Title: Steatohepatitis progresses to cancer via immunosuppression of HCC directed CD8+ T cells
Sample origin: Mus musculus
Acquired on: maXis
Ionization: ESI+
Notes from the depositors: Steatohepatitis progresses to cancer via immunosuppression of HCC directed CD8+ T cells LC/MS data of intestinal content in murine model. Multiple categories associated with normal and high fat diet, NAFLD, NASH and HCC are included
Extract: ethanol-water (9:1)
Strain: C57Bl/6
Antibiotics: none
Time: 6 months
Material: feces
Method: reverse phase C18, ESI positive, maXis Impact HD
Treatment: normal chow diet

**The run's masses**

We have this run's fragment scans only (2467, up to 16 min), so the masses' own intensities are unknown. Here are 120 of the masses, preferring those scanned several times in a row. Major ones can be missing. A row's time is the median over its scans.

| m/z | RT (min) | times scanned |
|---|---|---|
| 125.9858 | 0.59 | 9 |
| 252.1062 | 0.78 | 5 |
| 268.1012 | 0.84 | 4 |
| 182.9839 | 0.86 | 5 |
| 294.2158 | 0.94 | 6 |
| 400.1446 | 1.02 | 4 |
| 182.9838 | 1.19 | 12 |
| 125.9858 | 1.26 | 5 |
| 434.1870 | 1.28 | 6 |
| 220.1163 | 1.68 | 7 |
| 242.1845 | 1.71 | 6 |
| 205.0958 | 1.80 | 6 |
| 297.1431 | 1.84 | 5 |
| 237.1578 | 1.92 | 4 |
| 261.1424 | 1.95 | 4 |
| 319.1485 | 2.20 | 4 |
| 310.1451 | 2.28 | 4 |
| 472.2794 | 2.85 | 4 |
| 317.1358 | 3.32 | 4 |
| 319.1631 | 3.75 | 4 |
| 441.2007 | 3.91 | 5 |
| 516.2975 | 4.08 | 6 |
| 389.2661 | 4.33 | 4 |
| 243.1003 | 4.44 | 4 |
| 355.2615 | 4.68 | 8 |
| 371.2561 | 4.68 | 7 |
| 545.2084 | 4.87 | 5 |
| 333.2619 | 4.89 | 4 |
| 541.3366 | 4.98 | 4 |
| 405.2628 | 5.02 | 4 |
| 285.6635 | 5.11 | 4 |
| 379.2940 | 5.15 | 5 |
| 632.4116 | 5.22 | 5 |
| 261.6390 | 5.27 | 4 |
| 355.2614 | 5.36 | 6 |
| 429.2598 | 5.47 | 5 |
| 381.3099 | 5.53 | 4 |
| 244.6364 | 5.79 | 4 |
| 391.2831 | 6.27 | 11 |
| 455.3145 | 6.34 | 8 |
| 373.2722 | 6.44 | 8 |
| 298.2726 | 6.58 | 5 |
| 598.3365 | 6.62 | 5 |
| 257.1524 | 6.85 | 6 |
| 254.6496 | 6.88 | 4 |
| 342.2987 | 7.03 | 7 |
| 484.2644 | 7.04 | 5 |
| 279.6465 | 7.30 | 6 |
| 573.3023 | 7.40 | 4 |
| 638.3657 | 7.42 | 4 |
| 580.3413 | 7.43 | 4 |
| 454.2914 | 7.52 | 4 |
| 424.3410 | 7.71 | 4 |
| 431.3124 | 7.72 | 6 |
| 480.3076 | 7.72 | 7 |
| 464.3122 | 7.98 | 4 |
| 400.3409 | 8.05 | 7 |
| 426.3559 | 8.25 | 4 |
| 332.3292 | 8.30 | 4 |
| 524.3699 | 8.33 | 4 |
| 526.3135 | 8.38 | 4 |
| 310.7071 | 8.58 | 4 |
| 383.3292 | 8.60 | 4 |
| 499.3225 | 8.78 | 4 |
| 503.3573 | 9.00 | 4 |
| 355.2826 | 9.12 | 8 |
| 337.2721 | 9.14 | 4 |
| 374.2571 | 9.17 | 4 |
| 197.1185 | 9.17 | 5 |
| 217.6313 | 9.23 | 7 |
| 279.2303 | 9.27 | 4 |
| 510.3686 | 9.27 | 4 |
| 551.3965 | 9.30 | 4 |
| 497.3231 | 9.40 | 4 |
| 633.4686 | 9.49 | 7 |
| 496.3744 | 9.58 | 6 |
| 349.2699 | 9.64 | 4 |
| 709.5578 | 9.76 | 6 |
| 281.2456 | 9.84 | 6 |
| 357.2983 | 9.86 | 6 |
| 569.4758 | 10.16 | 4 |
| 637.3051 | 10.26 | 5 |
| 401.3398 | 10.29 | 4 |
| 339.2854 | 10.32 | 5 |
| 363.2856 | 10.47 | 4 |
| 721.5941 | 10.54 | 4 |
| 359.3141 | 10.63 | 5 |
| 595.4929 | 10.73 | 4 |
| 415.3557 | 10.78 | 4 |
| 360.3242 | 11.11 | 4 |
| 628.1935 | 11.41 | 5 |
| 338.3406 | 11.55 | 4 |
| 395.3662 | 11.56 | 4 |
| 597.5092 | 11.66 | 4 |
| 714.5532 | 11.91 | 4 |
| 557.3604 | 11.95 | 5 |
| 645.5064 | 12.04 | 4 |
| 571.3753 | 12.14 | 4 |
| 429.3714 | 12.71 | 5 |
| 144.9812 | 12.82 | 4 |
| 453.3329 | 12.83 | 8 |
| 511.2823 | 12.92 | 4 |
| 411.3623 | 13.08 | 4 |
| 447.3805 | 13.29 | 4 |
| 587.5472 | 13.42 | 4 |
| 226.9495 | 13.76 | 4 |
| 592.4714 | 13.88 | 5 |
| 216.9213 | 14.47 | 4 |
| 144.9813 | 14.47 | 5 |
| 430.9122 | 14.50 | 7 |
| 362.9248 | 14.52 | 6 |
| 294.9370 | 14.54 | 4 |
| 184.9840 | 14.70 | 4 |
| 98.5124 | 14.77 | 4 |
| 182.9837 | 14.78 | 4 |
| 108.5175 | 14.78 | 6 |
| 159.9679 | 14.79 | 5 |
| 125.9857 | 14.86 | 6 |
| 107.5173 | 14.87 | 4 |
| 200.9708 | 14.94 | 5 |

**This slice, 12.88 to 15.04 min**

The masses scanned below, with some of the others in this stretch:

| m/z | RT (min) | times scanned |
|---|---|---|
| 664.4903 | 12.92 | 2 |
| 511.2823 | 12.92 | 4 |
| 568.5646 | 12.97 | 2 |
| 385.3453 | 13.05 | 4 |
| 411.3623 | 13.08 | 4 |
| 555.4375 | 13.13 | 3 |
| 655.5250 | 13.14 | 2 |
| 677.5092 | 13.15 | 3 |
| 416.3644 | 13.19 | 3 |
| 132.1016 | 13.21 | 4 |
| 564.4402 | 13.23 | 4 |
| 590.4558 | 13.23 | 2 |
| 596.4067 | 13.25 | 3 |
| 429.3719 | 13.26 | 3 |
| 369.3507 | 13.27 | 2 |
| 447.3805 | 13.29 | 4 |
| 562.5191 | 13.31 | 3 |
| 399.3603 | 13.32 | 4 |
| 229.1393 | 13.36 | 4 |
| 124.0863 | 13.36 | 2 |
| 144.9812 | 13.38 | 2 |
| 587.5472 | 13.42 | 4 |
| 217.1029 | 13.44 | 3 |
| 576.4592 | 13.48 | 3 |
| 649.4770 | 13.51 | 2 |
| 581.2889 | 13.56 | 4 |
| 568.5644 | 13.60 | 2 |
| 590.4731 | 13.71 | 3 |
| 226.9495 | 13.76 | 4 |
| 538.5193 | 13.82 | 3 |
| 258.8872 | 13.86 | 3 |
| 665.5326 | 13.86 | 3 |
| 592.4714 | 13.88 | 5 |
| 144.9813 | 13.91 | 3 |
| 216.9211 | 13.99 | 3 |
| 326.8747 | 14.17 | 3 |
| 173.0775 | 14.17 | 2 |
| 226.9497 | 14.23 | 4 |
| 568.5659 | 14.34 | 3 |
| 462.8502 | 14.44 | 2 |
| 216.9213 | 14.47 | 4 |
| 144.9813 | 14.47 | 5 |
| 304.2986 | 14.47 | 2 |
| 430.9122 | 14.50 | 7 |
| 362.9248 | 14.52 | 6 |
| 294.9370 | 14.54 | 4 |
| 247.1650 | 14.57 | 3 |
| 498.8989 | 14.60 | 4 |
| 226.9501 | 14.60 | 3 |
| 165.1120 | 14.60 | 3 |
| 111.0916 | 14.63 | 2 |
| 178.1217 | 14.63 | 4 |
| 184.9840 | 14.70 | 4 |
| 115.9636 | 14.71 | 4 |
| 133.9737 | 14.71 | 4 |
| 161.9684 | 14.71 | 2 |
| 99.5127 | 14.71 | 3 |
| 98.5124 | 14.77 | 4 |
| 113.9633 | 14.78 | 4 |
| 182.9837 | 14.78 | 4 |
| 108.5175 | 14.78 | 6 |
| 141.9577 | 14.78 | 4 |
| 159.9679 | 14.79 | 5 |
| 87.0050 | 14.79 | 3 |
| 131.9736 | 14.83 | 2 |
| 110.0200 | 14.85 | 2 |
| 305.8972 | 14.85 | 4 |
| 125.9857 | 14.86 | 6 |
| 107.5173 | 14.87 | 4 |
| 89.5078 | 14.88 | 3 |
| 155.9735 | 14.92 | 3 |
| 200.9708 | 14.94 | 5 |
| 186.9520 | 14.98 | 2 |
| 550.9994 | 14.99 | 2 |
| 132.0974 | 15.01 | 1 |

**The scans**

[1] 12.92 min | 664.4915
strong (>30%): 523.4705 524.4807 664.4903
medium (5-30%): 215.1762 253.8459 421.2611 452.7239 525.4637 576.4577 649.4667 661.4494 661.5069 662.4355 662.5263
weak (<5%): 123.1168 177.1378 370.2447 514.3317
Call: PE 30:0, C35H70NO8P, [M+H]+; phosphatidylethanolamine by its class-specific fragments. Sum composition; the individual chains are not resolved.

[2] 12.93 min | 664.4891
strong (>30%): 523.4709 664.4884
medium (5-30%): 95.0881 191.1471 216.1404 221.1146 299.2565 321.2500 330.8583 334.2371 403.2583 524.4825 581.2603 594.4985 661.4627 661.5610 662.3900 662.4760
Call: [M+H]+ of PE 30:0, C35H70NO8P (rule-based lipid annotation).

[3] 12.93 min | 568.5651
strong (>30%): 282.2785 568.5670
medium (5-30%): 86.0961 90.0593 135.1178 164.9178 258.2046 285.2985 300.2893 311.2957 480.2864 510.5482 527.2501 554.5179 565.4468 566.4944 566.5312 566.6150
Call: Composition C36H74NO3+; not identified further. This scan alone may not settle the call.

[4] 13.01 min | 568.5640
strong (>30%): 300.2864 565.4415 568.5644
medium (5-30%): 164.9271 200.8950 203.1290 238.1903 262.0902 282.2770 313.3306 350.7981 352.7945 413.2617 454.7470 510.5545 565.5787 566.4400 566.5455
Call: Composition C36H74NO3+; not identified further. This scan alone may not settle the call.

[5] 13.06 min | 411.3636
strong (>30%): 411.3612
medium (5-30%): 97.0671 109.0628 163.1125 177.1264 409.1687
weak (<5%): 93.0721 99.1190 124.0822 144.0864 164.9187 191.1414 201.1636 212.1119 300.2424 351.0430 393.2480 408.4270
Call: Best ion formula, uncertain: C29H47O+. This scan alone may not settle the call.

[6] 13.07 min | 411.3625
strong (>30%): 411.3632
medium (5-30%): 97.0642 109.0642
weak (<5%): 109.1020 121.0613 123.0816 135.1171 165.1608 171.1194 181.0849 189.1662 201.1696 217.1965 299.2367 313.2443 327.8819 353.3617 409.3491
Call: Best ion formula, uncertain: C29H47O+. This scan alone may not settle the call.
Candidates for C29H46O [M+H]+, with the chance of each: 0.06 Stigmasta-4,22-dien-3-one, CCC(C=CC(C)C1CCC2C3CCC4=CC(=O)CCC4(C)C3CCC12C)C(C)C; 0.05 C=C(CCC(C)C1CCC2C3CCC4=CC(=O)CCC4(C)C3CCC12C)C(C)(C)C; 0.04 CC(C)=C(C)CCC(C)C1CCC2C3C(C)CC4=CC(=O)CCC4(C)C3CCC12C; 0.04 C=C(C)C(C)(C)CCC(C)C1CCC2C3CCC4=CC(=O)CCC4(C)C3CCC12C; 0.03 C=C(CCC(C)C1CCC2C3CCC4=CC(=O)CCC4(C)C3CCC12C)C(C)CC; 0.78 something else

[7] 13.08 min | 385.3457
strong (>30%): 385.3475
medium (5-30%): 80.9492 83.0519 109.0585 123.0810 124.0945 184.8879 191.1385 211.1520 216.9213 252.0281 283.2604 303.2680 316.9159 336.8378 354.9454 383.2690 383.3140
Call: Best ion formula, uncertain: C27H45O+. This scan alone may not settle the call. Much of the strong signal is not assigned to this ion.

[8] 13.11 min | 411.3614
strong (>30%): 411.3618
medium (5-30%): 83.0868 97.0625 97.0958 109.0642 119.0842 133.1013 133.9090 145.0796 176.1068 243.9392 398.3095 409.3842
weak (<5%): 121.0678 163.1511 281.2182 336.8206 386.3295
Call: Best ion formula, uncertain: C29H47O+. This scan alone may not settle the call.

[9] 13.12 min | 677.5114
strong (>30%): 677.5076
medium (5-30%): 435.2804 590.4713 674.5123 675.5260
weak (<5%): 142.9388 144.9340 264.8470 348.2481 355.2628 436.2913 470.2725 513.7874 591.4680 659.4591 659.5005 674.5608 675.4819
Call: Mass differences fit H2O to 659.5005. Best ion formula, uncertain: C37H70N2NaO7+. This ion alone may not settle the call.

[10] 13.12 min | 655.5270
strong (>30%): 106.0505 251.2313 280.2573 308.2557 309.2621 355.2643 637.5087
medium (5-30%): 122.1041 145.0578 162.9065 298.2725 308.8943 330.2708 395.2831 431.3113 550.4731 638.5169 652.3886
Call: Tentatively NAGlySer 15:0/17:0, CCCCCCCCCCCCCCC(=O)OC(CCCCCCCC)CCCCCCCC(=O)NCC(=O)NC(CO)C(=O)O or a related isomer (C37H70N2O7, [M+H]+).
Candidates for C37H70N2O7 [M+H]+, with the chance of each: 0.15 NAGlySer 15:0/17:0, CCCCCCCCCCCCCCC(=O)OC(CCCCCCCC)CCCCCCCC(=O)NCC(=O)NC(CO)C(=O)O; 0.13 CC(C)CCCCCCCCCCCC(=O)OC(CCCCCCCCCCCC(C)C)CC(=O)NCC(=O)NC(CO)C(=O)O; 0.72 something else

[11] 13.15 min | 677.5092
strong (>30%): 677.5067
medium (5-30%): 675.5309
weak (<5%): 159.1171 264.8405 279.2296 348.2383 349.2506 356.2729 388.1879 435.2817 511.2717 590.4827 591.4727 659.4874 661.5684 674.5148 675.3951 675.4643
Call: Elutes with scan 10, and together they fit one molecule, C37H70N2O7, as [M+H]+ there and [M+Na]+ here. So this ion is probably C37H70N2NaO7+.

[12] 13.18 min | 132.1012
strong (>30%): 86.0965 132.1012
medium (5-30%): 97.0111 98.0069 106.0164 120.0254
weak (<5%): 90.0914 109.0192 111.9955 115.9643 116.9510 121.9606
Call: Mass differences fit CH2O2 to 86.0965. Tentatively Leucine, CC(C)CC(N)C(=O)O or a related isomer (C6H13NO2, [M+H]+). Likely class: Carboxylic acids and derivatives.

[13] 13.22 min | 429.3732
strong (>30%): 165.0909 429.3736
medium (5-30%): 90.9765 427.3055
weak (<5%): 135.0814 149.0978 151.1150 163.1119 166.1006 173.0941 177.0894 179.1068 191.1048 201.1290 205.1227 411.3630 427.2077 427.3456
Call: Best ion formula, uncertain: C29H49O2+.

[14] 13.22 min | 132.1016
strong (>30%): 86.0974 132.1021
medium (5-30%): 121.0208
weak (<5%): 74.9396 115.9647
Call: Likely formula C6H13NO2 ([M+H]+, ion C6H14NO2+). Likely class: Carboxylic acids and derivatives.

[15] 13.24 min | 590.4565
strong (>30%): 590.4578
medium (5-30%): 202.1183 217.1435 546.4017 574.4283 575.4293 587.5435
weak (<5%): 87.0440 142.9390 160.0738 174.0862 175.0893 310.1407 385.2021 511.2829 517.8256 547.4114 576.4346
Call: Fragments with one fitting formula: 87.0440 C4H7O2+. No confident formula. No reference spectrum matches.

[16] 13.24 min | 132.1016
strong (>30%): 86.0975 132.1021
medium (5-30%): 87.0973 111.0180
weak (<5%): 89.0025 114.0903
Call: Tentatively Leucine, CC(C)CC(N)C(=O)O or a related isomer (C6H13NO2, [M+H]+). Likely class: Carboxylic acids and derivatives.

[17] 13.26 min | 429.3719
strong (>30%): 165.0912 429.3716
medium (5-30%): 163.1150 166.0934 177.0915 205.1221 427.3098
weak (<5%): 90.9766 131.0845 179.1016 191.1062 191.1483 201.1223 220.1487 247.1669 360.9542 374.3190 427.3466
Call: Composition C29H49O2+; not identified further.

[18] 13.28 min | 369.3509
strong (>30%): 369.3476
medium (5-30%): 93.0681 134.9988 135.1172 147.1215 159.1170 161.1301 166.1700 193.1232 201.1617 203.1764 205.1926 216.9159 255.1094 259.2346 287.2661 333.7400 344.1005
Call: Composition C27H45+; not identified further. This scan alone may not settle the call.

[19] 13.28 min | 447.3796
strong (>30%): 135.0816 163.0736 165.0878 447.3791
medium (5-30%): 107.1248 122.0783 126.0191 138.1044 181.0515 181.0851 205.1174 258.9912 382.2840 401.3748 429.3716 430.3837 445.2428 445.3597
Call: Mass differences fit H2O to 429.3716, CH2O2 to 401.3748. Best ion formula, uncertain: C29H51O3+.

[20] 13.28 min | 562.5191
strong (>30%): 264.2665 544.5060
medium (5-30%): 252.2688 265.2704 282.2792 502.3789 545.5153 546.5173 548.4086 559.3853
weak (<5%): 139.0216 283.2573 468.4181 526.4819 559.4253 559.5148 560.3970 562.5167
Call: The fragments point to ceramide: Cer 18:1;O2/18:2, C36H67NO3, [M+H]+.

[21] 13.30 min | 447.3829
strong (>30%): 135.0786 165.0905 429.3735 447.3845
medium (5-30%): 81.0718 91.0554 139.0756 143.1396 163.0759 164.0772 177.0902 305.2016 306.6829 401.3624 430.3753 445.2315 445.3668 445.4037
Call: Best ion formula, uncertain: C29H51O3+.

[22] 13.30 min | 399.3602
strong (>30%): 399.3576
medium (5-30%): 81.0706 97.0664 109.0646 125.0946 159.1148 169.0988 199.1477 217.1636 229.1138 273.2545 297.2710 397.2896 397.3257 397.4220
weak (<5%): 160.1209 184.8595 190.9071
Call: Composition C28H47O+; not identified further. This scan alone may not settle the call.

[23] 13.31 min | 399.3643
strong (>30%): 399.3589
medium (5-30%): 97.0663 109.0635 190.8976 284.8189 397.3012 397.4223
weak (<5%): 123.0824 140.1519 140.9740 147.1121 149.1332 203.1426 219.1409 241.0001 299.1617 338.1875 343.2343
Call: Best ion formula, uncertain: C28H47O+. This scan alone may not settle the call.

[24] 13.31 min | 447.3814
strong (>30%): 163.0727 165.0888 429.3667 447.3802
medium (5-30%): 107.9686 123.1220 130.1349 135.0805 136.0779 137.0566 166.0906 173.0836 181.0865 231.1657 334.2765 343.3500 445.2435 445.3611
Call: Best ion formula, uncertain: C29H51O3+.

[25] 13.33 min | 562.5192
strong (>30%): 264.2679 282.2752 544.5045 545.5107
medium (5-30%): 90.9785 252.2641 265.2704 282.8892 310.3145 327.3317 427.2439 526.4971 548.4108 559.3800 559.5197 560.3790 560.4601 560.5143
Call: The fragments point to ceramide: Cer 18:1;O2/18:2, C36H67NO3, [M+H]+.

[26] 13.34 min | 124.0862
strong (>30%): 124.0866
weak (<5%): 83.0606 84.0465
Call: Composition C6H10N3+; not identified further. This scan alone may not settle the call.

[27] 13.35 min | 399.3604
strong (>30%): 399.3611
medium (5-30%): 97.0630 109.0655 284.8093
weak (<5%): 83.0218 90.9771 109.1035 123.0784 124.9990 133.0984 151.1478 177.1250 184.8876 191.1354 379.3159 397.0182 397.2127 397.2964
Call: Best ion formula, uncertain: C28H47O+.

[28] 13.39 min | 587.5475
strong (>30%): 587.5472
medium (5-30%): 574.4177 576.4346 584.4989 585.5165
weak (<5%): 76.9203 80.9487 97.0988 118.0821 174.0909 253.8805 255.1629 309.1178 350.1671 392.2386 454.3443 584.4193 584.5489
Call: Composition C36H72N2NaO2+; not identified further. This ion alone may not settle the call.

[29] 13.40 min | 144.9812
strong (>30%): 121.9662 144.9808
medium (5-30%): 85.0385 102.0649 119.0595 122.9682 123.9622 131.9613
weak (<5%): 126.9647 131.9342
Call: Likely inorganic or metal-containing ion.

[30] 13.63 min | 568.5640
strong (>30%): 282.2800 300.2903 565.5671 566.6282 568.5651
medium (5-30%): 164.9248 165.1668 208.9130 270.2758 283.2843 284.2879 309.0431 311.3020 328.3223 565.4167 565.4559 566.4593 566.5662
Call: Best ion formula, uncertain: C36H74NO3+.

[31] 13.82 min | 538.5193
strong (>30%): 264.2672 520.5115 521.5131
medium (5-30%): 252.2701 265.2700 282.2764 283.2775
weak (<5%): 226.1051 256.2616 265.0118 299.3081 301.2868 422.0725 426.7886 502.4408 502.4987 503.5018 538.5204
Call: [M+H]+ of Cer 18:1;O2/16:0, C34H67NO3 (rule-based lipid annotation). Double-bond positions are not determined.

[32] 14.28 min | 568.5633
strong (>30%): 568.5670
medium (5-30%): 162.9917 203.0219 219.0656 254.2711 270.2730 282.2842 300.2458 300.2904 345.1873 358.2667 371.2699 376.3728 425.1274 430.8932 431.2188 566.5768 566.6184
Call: Best ion formula, uncertain: C36H74NO3+. This scan alone may not settle the call.

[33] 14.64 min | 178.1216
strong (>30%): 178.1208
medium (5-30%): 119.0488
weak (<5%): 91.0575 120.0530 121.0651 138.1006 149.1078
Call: Composition C11H16NO+; not identified further.

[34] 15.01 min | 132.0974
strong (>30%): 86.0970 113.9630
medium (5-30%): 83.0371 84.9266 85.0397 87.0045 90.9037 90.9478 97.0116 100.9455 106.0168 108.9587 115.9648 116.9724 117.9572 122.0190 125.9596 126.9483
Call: No confident formula. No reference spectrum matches.

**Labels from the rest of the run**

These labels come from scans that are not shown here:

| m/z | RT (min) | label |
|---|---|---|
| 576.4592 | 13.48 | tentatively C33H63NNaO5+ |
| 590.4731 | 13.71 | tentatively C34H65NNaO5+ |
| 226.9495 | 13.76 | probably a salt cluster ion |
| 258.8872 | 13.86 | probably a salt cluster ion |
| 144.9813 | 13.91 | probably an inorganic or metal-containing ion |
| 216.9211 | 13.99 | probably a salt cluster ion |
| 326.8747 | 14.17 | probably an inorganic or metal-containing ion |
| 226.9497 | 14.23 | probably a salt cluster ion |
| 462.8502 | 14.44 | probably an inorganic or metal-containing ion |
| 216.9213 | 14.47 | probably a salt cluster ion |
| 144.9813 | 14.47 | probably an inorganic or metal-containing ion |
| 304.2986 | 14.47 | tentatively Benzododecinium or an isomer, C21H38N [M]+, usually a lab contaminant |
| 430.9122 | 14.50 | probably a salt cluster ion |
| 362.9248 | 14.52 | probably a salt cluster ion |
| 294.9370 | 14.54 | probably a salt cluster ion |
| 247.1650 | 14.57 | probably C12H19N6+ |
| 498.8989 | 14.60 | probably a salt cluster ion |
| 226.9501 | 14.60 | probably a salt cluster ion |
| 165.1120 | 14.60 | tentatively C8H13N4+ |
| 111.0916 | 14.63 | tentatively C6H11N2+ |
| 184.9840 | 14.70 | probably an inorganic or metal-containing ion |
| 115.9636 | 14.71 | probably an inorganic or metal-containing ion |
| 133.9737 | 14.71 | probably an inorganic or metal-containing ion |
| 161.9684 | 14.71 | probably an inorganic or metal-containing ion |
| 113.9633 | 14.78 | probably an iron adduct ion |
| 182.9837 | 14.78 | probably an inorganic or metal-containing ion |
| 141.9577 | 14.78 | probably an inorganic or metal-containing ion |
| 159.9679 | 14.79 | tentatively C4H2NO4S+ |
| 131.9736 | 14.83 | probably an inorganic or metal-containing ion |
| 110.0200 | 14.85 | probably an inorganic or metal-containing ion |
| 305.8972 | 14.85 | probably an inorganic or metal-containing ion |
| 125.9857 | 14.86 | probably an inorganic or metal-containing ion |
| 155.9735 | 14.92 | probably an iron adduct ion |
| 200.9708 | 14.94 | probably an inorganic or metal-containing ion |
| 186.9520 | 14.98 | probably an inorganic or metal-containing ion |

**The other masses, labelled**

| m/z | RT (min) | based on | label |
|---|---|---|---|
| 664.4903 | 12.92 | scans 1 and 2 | PE 30:0, C35H70NO8P [M+H]+ |
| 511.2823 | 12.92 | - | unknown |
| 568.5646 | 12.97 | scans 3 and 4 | probably C36H74NO3+ |
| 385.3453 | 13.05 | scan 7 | tentatively C27H45O+ (the spectrum may be mixed) |
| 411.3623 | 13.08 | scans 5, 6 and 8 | tentatively C29H47O+ |
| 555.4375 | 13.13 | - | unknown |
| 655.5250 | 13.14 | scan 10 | tentatively NAGlySer 15:0/17:0 or an isomer, C37H70N2O7 [M+H]+ |
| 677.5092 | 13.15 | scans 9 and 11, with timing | probably [M+Na]+ of the molecule that gives 655.5250 (tentatively NAGlySer 15:0/17:0 or an isomer) |
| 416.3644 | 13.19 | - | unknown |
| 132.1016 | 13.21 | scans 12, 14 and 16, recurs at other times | tentatively Leucine or an isomer, C6H13NO2 [M+H]+ (perhaps background, or a peak's tail) |
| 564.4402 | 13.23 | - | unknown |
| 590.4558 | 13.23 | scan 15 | unknown |
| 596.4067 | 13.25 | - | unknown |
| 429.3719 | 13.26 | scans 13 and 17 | tentatively C29H49O2+ |
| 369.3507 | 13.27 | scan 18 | probably C27H45+ |
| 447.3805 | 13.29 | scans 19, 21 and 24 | tentatively C29H51O3+ |
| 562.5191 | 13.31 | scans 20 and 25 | Cer 18:1;O2/18:2, C36H67NO3 [M+H]+ |
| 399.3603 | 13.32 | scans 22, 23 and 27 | probably C28H47O+ |
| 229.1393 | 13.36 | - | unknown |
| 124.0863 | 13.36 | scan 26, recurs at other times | probably C6H10N3+ (perhaps background, or a peak's tail) |
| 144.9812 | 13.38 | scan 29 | probably an inorganic or metal-containing ion |
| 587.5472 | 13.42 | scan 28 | probably C36H72N2NaO2+ |
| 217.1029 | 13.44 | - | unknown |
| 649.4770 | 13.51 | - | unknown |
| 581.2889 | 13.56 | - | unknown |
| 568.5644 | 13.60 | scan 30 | tentatively C36H74NO3+ |
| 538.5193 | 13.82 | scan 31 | Cer 18:1;O2/16:0, C34H67NO3 [M+H]+ |
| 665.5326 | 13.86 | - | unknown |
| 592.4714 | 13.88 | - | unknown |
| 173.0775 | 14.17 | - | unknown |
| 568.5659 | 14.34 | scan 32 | tentatively C36H74NO3+ |
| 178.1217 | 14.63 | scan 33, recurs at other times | C11H16NO+ (perhaps background, or a peak's tail) |
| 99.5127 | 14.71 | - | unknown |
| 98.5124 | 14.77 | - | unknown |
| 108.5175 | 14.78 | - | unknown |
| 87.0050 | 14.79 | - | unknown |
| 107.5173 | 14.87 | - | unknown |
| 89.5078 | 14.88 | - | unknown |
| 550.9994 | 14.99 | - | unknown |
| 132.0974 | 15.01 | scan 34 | unknown |

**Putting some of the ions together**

- At 13.14 min, 2 masses probably come from one molecule, tentatively NAGlySer 15:0/17:0 or an isomer (C37H70N2O7): 655.5250 [M+H]+ and 677.5092 [M+Na]+.